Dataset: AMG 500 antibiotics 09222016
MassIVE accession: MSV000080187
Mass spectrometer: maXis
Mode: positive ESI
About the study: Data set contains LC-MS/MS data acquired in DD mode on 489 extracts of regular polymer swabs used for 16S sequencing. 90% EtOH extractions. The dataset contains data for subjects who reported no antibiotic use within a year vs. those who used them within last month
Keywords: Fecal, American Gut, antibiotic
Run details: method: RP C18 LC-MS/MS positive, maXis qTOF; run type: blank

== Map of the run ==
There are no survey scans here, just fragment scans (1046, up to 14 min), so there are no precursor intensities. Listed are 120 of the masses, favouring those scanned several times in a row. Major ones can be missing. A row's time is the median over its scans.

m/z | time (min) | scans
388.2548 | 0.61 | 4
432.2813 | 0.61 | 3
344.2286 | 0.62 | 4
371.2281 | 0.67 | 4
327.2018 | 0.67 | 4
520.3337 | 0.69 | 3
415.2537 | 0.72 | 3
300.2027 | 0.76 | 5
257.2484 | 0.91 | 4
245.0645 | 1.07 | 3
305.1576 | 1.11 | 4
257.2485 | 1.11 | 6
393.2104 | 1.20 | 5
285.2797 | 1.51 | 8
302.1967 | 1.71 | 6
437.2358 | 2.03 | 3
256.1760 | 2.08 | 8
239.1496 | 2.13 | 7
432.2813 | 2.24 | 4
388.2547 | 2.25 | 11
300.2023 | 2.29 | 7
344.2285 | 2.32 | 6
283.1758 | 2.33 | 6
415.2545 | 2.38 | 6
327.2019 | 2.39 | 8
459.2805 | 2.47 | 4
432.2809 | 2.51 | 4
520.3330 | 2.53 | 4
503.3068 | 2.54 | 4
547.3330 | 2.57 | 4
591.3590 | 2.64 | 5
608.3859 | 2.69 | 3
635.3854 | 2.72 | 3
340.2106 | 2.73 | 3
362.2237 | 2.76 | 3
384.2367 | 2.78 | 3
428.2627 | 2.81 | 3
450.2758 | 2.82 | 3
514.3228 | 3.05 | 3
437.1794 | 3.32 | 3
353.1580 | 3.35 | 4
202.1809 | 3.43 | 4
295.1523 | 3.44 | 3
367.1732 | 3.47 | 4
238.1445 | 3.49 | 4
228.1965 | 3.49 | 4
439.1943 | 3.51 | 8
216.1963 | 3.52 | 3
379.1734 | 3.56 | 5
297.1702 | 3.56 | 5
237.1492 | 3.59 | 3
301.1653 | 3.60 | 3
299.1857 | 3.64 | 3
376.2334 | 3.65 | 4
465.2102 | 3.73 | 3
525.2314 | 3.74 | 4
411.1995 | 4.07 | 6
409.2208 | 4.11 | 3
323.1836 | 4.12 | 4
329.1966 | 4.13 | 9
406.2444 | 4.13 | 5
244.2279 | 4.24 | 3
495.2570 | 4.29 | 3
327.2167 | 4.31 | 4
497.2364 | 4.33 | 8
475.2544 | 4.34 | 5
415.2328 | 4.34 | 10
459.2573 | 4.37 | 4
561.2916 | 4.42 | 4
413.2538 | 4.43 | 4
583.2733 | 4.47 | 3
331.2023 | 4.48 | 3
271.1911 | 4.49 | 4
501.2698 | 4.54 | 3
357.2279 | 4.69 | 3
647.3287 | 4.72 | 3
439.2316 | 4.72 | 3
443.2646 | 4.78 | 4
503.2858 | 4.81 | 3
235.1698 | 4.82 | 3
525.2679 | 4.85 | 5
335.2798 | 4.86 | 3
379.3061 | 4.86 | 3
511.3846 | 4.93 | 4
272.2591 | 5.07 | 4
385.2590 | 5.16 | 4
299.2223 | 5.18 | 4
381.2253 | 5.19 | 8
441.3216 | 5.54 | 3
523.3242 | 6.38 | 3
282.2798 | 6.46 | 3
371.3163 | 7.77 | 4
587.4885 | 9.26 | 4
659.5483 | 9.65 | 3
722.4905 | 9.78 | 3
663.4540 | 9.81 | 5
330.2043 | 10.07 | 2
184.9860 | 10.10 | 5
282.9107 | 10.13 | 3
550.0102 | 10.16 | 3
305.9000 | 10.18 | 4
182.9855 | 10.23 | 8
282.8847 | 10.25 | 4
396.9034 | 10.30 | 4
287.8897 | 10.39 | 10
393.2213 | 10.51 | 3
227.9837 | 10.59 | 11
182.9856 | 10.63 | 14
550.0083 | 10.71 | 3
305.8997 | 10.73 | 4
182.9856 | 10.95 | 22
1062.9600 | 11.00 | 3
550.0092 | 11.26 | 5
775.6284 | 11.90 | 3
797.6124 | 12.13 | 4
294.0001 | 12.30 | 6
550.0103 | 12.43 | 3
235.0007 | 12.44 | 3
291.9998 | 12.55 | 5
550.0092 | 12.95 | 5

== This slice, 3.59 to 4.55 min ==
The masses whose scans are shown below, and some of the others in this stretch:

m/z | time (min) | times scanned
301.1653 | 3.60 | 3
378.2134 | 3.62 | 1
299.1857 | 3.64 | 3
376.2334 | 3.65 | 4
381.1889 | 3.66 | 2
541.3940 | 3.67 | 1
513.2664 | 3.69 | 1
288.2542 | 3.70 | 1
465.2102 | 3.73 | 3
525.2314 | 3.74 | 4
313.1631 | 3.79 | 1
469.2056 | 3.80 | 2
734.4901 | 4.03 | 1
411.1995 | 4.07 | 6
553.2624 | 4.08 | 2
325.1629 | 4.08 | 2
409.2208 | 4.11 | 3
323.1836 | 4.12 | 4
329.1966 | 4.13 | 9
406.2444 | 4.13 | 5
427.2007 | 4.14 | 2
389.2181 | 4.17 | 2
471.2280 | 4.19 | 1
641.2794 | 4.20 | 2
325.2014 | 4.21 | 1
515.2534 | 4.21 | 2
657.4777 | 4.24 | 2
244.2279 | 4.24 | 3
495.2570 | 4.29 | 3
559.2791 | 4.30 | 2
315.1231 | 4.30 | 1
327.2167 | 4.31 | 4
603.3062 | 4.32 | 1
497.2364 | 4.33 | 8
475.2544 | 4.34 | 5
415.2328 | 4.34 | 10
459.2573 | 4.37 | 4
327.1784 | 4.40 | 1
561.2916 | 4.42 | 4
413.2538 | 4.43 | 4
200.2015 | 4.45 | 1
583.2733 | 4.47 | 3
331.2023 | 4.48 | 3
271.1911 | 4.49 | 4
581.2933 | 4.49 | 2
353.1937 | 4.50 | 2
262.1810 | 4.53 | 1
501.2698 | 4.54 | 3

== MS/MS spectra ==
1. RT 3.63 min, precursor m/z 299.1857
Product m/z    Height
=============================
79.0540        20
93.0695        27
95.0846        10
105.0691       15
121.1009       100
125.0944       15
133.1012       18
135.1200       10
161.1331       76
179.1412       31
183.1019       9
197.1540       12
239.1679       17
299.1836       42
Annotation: Ion formula C16H27O5+; adduct and structure open. This scan alone may not settle the call. Estimated probability 0.97.
Candidates for C16H26O5 [M+H]+, with the chance of each:
  COC1OC(OC(C)=O)C23OCCC2C(C)CCC3C1C (0.13)
  CC(=O)OCCCC12OC1(C)CC(OC(C)=O)CC2(C)C (0.08)
  CC1(C)OC2CCC3(C)OC(=O)OCC3C2(C)CCC1O (0.08)
  none of these (0.71)
Assigned peaks:
  79.0540: C6H7+
  93.0695: C7H9+
  95.0846: C7H11+
  105.0691: C8H9+
  121.1009: C9H13+
  133.1012: C10H13+
  161.1331: C12H17+
  183.1019: C10H15O3+
  197.1540: C12H21O2+
  299.1836: precursor

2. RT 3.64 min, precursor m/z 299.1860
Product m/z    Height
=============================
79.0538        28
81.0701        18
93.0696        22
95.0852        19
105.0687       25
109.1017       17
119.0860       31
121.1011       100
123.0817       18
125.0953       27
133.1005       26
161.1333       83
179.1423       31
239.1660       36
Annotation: Likely formula C16H26O5 ([M+H]+, ion C16H27O5+). Estimated probability 0.72.
Assigned peaks:
  79.0538: C6H7+
  81.0701: C6H9+
  93.0696: C7H9+
  95.0852: C7H11+
  109.1017: C8H13+
  119.0860: C9H11+
  121.1011: C9H13+
  125.0953: C8H13O+
  133.1005: C10H13+
  161.1333: C12H17+
  179.1423: C12H19O+

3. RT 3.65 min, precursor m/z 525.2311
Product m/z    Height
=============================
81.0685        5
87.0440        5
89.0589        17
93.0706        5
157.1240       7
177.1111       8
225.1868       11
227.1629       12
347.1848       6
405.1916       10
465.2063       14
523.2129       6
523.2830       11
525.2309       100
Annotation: Tentative composition C24H38NaO11+. Estimated probability 0.59.
Assigned peaks:
  87.0440: C4H7O2+
  89.0589: C4H9O2+
  93.0706: C7H9+
  177.1111: C8H17O4+
  405.1916: C22H29O7+
  525.2309: precursor

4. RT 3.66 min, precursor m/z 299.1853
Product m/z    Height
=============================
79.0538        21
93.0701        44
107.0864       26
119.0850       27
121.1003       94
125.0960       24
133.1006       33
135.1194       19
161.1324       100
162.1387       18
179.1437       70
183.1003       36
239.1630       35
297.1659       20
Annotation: Ion formula C16H27O5+; adduct and structure open. This scan alone may not settle the call. Estimated probability 0.94.
Candidates for C16H26O5 [M+H]+, with the chance of each:
  COC1OC(OC(C)=O)C23OCCC2C(C)CCC3C1C (0.11)
  none of these (0.89)
Assigned peaks:
  79.0538: C6H7+
  93.0701: C7H9+
  107.0864: C8H11+
  119.0850: C9H11+
  121.1003: C9H13+
  125.0960: C8H13O+
  133.1006: C10H13+
  161.1324: C12H17+
  179.1437: C12H19O+
  239.1630: C14H23O3+ loss of C2H4O2

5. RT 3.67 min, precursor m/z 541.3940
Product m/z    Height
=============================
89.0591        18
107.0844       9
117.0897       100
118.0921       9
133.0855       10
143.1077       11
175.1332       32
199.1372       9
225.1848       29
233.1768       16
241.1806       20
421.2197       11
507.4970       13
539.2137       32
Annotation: Ion formula C27H57O10+; adduct and structure open. This scan alone may not settle the call.

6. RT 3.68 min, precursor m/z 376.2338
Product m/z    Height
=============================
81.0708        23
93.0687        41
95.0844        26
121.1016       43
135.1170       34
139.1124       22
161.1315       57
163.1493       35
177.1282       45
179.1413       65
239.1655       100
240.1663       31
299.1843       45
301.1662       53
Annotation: Tentative composition C18H34NO7+. Estimated probability 0.63.
Assigned peaks:
  81.0708: C6H9+
  121.1016: C9H13+
  135.1170: C10H15+
  139.1124: C9H15O+
  161.1315: C12H17+
  177.1282: C12H17O+
  239.1655: C14H23O3+
  299.1843: C16H27O5+ loss of C2H7NO2
  301.1662: C15H25O6+ loss of C3H9NO

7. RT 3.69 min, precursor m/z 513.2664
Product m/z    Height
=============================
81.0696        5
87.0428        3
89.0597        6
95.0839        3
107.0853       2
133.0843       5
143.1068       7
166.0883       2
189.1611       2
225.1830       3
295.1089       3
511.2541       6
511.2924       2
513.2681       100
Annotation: Tentative composition C25H38N4NaO6+. This spectrum alone may not be enough to confirm it. Estimated probability 0.59.
Assigned peaks:
  81.0696: C6H9+
  107.0853: C8H11+
  143.1068: C8H15O2+
  225.1830: C12H26NaO2+
  513.2681: precursor

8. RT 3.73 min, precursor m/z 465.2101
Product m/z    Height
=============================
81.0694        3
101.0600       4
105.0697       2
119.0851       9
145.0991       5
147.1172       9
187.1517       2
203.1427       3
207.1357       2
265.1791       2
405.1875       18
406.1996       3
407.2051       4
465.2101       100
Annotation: Tentative composition C22H34NaO9+. Estimated probability 0.60.
Assigned peaks:
  81.0694: C6H9+
  101.0600: C5H9O2+
  105.0697: C8H9+
  119.0851: C9H11+
  147.1172: C11H15+
  203.1427: C14H19O+
  207.1357: C11H20NaO2+
  405.1875: C20H30NaO7+ loss of C2H4O2
  406.1996: C22H30O7+•
  465.2101: precursor

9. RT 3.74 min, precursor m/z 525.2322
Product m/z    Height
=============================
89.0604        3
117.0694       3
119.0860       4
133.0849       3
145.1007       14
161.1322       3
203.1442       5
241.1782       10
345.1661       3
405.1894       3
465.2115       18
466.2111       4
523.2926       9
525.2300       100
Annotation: Likely formula C24H38O11 ([M+Na]+, ion C24H38NaO11+). Estimated probability 0.80.
Assigned peaks:
  89.0604: C4H9O2+
  117.0694: C9H9+
  119.0860: C9H11+
  133.0849: C6H13O3+
  145.1007: C11H13+
  161.1322: C12H17+
  203.1442: C14H19O+
  241.1782: C12H26NaO3+
  345.1661: C18H26NaO5+
  525.2300: precursor

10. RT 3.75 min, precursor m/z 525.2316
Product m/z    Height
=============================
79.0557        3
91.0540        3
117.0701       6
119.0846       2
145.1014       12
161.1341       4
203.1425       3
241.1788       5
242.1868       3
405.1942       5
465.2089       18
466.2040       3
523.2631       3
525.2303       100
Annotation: Likely formula C24H38O11 ([M+Na]+, ion C24H38NaO11+). Estimated probability 0.79.
Assigned peaks:
  91.0540: C7H7+
  117.0701: C9H9+
  119.0846: C9H11+
  145.1014: C11H13+
  203.1425: C14H19O+
  465.2089: C22H34NaO9+ loss of C2H4O2

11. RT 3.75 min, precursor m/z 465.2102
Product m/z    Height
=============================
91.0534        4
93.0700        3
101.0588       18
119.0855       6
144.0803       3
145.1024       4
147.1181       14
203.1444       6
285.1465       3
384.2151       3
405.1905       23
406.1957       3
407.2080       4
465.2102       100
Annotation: Tentative composition C22H34NaO9+. This scan alone may not settle the call. Estimated probability 0.90.
Assigned peaks:
  91.0534: C7H7+
  93.0700: C7H9+
  101.0588: C5H9O2+
  119.0855: C9H11+
  203.1444: C14H19O+
  285.1465: C16H22NaO3+
  384.2151: C20H32O7+•
  407.2080: C22H31O7+
  465.2102: precursor

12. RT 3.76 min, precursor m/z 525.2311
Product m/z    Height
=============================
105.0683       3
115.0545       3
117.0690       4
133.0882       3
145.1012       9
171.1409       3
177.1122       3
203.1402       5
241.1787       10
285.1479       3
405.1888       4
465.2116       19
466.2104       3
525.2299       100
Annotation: Likely formula C24H38O11 ([M+Na]+, ion C24H38NaO11+). Estimated probability 0.79.
Assigned peaks:
  115.0545: C9H7+
  117.0690: C9H9+
  145.1012: C11H13+
  177.1122: C8H17O4+
  203.1402: C12H20NaO+
  525.2299: precursor

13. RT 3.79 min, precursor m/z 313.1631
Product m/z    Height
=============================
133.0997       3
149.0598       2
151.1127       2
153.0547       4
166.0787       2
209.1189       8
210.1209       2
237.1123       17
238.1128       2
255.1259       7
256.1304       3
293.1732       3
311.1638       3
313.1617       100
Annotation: Precursor loses C6H12O6 to 133.0997. Low-mass fragments fit 151.1127 C10H15O+. Formula: undetermined. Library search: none.

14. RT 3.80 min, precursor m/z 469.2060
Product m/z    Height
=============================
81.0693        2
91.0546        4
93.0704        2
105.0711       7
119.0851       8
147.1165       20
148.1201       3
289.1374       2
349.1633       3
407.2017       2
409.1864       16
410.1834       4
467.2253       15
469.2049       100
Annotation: Likely formula C21H34O10 ([M+Na]+, ion C21H34NaO10+). This scan alone may not settle the call. Estimated probability 0.80.
Assigned peaks:
  81.0693: C6H9+
  91.0546: C7H7+
  93.0704: C7H9+
  119.0851: C9H11+
  147.1165: C11H15+
  407.2017: C20H32NaO7+ loss of CH2O3
  409.1864: C21H29O8+
  469.2049: precursor

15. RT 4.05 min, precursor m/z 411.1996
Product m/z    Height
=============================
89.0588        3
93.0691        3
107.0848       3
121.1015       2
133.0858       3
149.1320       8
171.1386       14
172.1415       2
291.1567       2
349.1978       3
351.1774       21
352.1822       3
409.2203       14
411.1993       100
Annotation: Likely formula C19H32O8 ([M+Na]+, ion C19H32NaO8+). Estimated probability 0.86.
Assigned peaks:
  89.0588: C4H9O2+
  93.0691: C7H9+
  107.0848: C8H11+
  121.1015: C9H13+
  133.0858: C6H13O3+
  149.1320: C11H17+
  171.1386: C10H19O2+
  291.1567: C15H24NaO4+
  349.1978: C18H30NaO5+ loss of CH2O3
  351.1774: C17H28NaO6+ loss of C2H4O2
  411.1993: precursor

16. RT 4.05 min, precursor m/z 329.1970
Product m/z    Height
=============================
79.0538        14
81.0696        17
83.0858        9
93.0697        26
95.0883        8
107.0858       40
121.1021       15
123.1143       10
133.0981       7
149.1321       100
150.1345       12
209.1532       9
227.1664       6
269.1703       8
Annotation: Likely formula C17H28O6 ([M+H]+, ion C17H29O6+). Estimated probability 0.86.
Assigned peaks:
  79.0538: C6H7+
  81.0696: C6H9+
  83.0858: C6H11+
  93.0697: C7H9+
  107.0858: C8H11+
  121.1021: C9H13+
  149.1321: C11H17+
  209.1532: C13H21O2+

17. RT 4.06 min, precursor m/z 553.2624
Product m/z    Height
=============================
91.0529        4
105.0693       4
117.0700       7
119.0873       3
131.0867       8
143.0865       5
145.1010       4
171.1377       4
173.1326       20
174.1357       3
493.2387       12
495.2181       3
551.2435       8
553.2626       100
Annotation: Ion formula C26H42NaO11+; adduct and structure open. This scan alone may not settle the call. Estimated probability 0.90.
Assigned peaks:
  105.0693: C8H9+
  117.0700: C9H9+
  143.0865: C11H11+
  145.1010: C11H13+
  171.1377: C10H19O2+
  173.1326: C13H17+
  493.2387: C24H38NaO9+ loss of C2H4O2
  495.2181: C23H36NaO10+ loss of C3H6O
  553.2626: precursor

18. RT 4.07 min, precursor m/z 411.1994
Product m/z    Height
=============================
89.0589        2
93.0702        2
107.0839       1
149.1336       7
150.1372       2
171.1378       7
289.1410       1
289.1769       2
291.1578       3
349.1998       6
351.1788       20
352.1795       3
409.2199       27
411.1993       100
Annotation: Likely formula C19H32O8 ([M+Na]+, ion C19H32NaO8+).

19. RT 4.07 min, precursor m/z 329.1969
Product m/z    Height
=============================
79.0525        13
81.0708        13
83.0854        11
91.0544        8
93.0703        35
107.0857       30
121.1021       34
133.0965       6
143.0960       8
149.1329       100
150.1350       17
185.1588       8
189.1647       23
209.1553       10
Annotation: Likely formula C17H28O6 ([M+H]+, ion C17H29O6+). Estimated probability 0.85.
Assigned peaks:
  81.0708: C6H9+
  83.0854: C6H11+
  91.0544: C7H7+
  93.0703: C7H9+
  107.0857: C8H11+
  121.1021: C9H13+
  149.1329: C11H17+
  189.1647: C14H21+

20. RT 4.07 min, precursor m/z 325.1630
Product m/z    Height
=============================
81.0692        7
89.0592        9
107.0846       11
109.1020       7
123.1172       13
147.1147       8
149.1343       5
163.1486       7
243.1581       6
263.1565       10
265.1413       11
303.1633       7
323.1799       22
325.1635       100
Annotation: Tentative composition C15H26NaO6+. This scan alone may not settle the call. Estimated probability 0.67.
Candidates for C15H26O6 [M+Na]+, with the chance of each:
  2,2-bis(acetyloxymethyl)heptyl acetate, CCCCCC(COC(C)=O)(COC(C)=O)COC(C)=O (0.05)
  (3,6-diacetyloxy-2,4-dimethylheptyl) acetate, CC(=O)OCC(C)C(OC(C)=O)C(C)CC(C)OC(C)=O (0.05)
  none of these (0.90)
Assigned peaks:
  81.0692: C6H9+
  89.0592: C4H9O2+
  107.0846: C8H11+
  109.1020: C8H13+
  123.1172: C9H15+
  163.1486: C12H19+
  265.1413: C13H22NaO4+ loss of C2H4O2
  325.1635: precursor

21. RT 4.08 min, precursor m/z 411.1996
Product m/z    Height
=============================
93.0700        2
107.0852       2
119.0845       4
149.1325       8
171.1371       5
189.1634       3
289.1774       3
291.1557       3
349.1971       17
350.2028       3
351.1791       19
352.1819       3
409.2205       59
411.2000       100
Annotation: Likely formula C19H32O8 ([M+Na]+, ion C19H32NaO8+).

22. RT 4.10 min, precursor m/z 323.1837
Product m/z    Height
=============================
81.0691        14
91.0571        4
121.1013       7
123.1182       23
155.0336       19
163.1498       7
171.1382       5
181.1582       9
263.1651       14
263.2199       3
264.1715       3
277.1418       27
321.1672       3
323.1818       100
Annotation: Tentative composition C16H28NaO5+. This scan alone may not settle the call. Estimated probability 0.82.
Assigned peaks:
  81.0691: C6H9+
  121.1013: C9H13+
  155.0336: C7H7O4+
  171.1382: C10H19O2+
  181.1582: C12H21O+
  263.1651: C16H23O3+
  264.1715: C16H24O3+•
  277.1418: C14H22NaO4+ loss of C2H6O
  323.1818: precursor

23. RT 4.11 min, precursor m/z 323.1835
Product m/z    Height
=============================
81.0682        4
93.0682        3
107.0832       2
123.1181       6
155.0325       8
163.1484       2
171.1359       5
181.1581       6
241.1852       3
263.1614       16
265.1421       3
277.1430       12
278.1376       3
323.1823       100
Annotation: Tentative composition C16H28NaO5+. This scan alone may not settle the call. Estimated probability 0.82.
Assigned peaks:
  155.0325: C5H8NaO4+
  163.1484: C12H19+
  181.1581: C12H21O+
  263.1614: C14H24NaO3+ loss of C2H4O2
  323.1823: precursor

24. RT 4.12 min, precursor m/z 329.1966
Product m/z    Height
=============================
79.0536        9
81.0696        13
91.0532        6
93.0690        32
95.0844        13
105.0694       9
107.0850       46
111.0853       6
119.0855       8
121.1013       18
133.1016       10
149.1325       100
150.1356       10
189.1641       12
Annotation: Likely formula C17H28O6 ([M+H]+, ion C17H29O6+). Estimated probability 0.86.
Assigned peaks:
  79.0536: C6H7+
  81.0696: C6H9+
  91.0532: C7H7+
  93.0690: C7H9+
  105.0694: C8H9+
  107.0850: C8H11+
  119.0855: C9H11+
  121.1013: C9H13+
  133.1016: C10H13+
  149.1325: C11H17+
  189.1641: C14H21+

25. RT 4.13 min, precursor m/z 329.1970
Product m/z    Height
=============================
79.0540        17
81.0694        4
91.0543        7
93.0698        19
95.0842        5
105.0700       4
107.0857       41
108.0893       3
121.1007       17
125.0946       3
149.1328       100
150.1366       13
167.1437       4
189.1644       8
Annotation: Likely formula C17H28O6 ([M+H]+, ion C17H29O6+). Estimated probability 0.89.
Assigned peaks:
  79.0540: C6H7+
  91.0543: C7H7+
  93.0698: C7H9+
  107.0857: C8H11+
  121.1007: C9H13+
  149.1328: C11H17+
  167.1437: C11H19O+
  189.1644: C14H21+

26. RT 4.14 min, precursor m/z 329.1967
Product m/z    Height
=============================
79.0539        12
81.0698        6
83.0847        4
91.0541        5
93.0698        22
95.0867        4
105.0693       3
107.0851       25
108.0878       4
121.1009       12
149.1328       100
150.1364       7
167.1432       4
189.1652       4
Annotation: Likely formula C17H28O6 ([M+H]+, ion C17H29O6+). Estimated probability 0.89. Likely class: Carboxylic acids and derivatives.
Assigned peaks:
  79.0539: C6H7+
  81.0698: C6H9+
  83.0847: C6H11+
  91.0541: C7H7+
  93.0698: C7H9+
  107.0851: C8H11+
  121.1009: C9H13+
  149.1328: C11H17+

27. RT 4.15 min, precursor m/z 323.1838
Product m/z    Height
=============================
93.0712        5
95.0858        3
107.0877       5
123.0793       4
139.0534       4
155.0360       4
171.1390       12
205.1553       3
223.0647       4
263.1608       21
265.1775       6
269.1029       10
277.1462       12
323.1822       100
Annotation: Tentative composition C16H28NaO5+. This scan alone may not settle the call.

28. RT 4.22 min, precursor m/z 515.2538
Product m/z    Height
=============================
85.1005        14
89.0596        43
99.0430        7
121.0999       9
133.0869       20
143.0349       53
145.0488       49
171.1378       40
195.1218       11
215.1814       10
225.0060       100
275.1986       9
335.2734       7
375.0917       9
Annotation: Likely formula C22H42O11S ([M+H]+, ion C22H43O11S+). Estimated probability 0.88. Likely class: Fatty Acyls.
Candidates for C22H42O11S [M+H]+, with the chance of each:
  CCCCCCCCCCOCCOCCOCCOCCOC(=O)CC(C(=O)O)S(=O)(=O)O (in silico) (0.08)
  CCCCCCCCCCOCCOCCOCCOCCOC(=O)C(CC(=O)O)S(=O)(=O)O (in silico) (0.07)
  none of these (0.85)
Assigned peaks:
  85.1005: C6H13+
  89.0596: C4H9O2+
  99.0430: C5H7O2+
  133.0869: C6H13O3+
  143.0349: C6H7O4+
  145.0488: C6H9O4+
  171.1378: C10H19O2+
  195.1218: C8H19O5+
  215.1814: C13H27S+
  225.0060: C6H9O7S+

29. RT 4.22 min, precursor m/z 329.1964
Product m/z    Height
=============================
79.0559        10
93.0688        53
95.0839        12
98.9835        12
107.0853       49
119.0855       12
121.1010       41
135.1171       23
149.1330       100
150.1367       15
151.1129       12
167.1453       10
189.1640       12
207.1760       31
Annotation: Likely formula C17H28O6 ([M+H]+, ion C17H29O6+). This scan alone may not settle the call. Estimated probability 0.88.
Assigned peaks:
  93.0688: C7H9+
  107.0853: C8H11+
  119.0855: C9H11+
  121.1010: C9H13+
  135.1171: C10H15+
  149.1330: C11H17+
  189.1640: C14H21+

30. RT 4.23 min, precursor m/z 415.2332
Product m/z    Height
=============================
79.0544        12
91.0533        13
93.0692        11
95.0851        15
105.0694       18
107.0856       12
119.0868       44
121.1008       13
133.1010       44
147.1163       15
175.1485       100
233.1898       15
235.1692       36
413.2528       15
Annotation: Likely formula C21H34O8 ([M+H]+, ion C21H35O8+). Estimated probability 0.86.
Assigned peaks:
  79.0544: C6H7+
  91.0533: C7H7+
  93.0692: C7H9+
  95.0851: C7H11+
  105.0694: C8H9+
  107.0856: C8H11+
  121.1008: C9H13+
  133.1010: C10H13+
  147.1163: C11H15+
  175.1485: C13H19+
  233.1898: C16H25O+
  235.1692: C15H23O2+

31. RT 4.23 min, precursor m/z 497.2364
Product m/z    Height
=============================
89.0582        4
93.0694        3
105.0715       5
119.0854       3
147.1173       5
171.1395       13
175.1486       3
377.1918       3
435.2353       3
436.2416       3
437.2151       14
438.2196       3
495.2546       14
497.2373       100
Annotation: Tentative composition C23H38NaO10+. Estimated probability 0.68.
Assigned peaks:
  93.0694: C7H9+
  119.0854: C9H11+
  147.1173: C11H15+
  175.1486: C13H19+
  377.1918: C19H30NaO6+
  435.2353: C22H36NaO7+ loss of CH2O3
  436.2416: C22H37NaO7+•
  437.2151: C21H34NaO8+ loss of C2H4O2
  497.2373: precursor

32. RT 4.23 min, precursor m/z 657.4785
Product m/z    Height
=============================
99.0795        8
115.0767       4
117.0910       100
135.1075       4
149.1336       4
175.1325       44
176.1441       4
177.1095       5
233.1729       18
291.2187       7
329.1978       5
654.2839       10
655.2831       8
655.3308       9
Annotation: [M+H]+ of C33H68O12, probably PPG (11), CC(O)COC(C)COC(C)COC(C)COC(C)COC(C)COC(C)COC(C)COC(C)COC(C)COC(C)CO. This scan alone may not settle the call. Estimated probability 0.78.
Candidates for C33H68O12 [M+H]+, with the chance of each:
  PPG (11), CC(O)COC(C)COC(C)COC(C)COC(C)COC(C)COC(C)COC(C)COC(C)COC(C)COC(C)CO (0.78)
  none of these (0.22)
Assigned peaks:
  99.0795: C6H11O+
  117.0910: C6H13O2+
  175.1325: C9H19O3+
  329.1978: C17H29O6+

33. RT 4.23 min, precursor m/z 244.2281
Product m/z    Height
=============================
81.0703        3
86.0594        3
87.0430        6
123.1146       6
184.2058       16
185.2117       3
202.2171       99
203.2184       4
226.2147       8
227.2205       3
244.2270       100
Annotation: [M+H]+ of C14H29NO2; a weak lead is N-lauroylethanolamine, CCCCCCCCCCCC(=O)NCCO or something close to it. This scan alone may not settle the call. Estimated probability 0.53.
Candidates for C14H29NO2 [M+H]+, with the chance of each:
  N-lauroylethanolamine, CCCCCCCCCCCC(=O)NCCO (0.26)
  none of these (0.74)
Assigned peaks:
  87.0430: C4H7O2+
  184.2058: C12H26N+ loss of C2H4O2
  202.2171: C12H28NO+ loss of C2H2O
  244.2270: precursor

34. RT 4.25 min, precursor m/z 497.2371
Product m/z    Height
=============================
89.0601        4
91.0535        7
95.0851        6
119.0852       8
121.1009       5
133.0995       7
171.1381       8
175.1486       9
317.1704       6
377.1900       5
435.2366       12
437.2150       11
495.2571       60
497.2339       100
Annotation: Tentative composition C23H38NaO10+. Estimated probability 0.68.
Assigned peaks:
  89.0601: C4H9O2+
  91.0535: C7H7+
  95.0851: C7H11+
  119.0852: C9H11+
  121.1009: C9H13+
  171.1381: C10H19O2+
  175.1486: C13H19+
  317.1704: C17H26NaO4+
  435.2366: C22H36NaO7+ loss of CH2O3
  437.2150: C21H34NaO8+ loss of C2H4O2
  497.2339: precursor

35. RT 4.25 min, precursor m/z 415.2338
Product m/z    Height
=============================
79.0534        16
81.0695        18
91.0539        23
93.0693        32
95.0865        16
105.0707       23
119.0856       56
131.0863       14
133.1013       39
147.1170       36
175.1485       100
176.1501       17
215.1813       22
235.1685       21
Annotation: Likely formula C21H34O8 ([M+H]+, ion C21H35O8+). Estimated probability 0.85.
Assigned peaks:
  79.0534: C6H7+
  81.0695: C6H9+
  91.0539: C7H7+
  93.0693: C7H9+
  95.0865: C7H11+
  105.0707: C8H9+
  119.0856: C9H11+
  131.0863: C10H11+
  133.1013: C10H13+
  147.1170: C11H15+
  175.1485: C13H19+
  235.1685: C15H23O2+

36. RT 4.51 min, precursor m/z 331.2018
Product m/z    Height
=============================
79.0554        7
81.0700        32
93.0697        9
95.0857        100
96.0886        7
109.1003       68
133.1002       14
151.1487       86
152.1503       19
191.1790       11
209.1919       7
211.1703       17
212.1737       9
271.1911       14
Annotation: Tentative composition C17H32O4P+. Estimated probability 0.51.
Assigned peaks:
  81.0700: C6H9+
  93.0697: C7H9+
  95.0857: C7H11+
  109.1003: C8H13+
  133.1002: C10H13+
  151.1487: C11H19+
  191.1790: C14H23+

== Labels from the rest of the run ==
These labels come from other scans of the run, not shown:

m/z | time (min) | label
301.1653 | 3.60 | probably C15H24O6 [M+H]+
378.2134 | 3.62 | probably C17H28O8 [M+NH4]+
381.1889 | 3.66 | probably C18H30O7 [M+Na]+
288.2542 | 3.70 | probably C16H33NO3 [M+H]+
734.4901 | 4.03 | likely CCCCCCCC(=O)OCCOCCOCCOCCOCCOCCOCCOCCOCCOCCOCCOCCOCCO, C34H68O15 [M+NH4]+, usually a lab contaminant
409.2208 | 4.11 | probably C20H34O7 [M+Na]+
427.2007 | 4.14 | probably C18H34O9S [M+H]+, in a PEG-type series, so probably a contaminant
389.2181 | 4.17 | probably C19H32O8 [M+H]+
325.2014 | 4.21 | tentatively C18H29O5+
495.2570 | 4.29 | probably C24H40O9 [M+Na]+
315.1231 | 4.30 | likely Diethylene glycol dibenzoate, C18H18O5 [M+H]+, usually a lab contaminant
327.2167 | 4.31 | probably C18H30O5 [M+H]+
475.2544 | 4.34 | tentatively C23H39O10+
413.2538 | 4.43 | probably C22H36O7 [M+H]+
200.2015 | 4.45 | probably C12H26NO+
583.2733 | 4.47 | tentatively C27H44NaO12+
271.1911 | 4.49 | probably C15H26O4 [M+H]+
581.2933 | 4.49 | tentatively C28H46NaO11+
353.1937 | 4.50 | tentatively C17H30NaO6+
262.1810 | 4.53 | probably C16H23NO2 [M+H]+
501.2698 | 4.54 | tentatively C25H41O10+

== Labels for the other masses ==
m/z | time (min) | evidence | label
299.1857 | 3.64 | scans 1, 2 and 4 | probably C16H26O5 [M+H]+
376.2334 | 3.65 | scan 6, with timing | probably [M+NH4]+ of the molecule that gives 381.1889 (C18H30O7)
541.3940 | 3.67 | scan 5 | probably C27H57O10+
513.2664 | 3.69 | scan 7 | tentatively C25H38N4NaO6+
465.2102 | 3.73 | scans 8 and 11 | tentatively C22H34NaO9+
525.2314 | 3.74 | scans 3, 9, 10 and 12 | probably C24H38O11 [M+Na]+
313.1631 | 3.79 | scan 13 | not assigned
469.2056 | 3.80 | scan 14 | probably C21H34O10 [M+Na]+
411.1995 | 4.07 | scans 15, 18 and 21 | probably C19H32O8 [M+Na]+
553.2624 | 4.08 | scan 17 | probably C26H42NaO11+
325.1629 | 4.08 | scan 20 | tentatively C15H26NaO6+
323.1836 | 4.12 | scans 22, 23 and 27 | tentatively C16H28NaO5+
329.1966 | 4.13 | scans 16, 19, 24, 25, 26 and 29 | probably C17H28O6 [M+H]+
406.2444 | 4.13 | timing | probably [M+NH4]+ of the molecule that gives 411.1995 (C19H32O8)
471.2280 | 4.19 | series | probably an ethoxylated polymer, one of a series with steps of C2H4O
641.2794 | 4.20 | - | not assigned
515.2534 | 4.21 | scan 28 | probably C22H42O11S [M+H]+, in a PEG-type series, so probably a contaminant
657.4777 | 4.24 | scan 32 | likely PPG (11), C33H68O12 [M+H]+, usually a lab contaminant
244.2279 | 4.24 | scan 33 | tentatively N-lauroylethanolamine or an isomer, C14H29NO2 [M+H]+
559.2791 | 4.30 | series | probably an ethoxylated polymer, one of a series with steps of C2H4O
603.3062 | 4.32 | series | probably an ethoxylated polymer, one of a series with steps of C2H4O
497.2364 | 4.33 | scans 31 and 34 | tentatively C23H38NaO10+
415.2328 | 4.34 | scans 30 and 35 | probably C21H34O8 [M+H]+
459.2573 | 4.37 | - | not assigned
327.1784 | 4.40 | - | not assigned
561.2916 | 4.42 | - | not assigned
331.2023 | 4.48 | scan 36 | tentatively C17H32O4P+

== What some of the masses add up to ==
- At 3.66 min, 2 masses probably come from one molecule, C18H30O7: 381.1889 [M+Na]+ and 376.2334 [M+NH4]+.
- At 4.07 min, 2 masses probably come from one molecule, C19H32O8: 411.1995 [M+Na]+ and 406.2444 [M+NH4]+.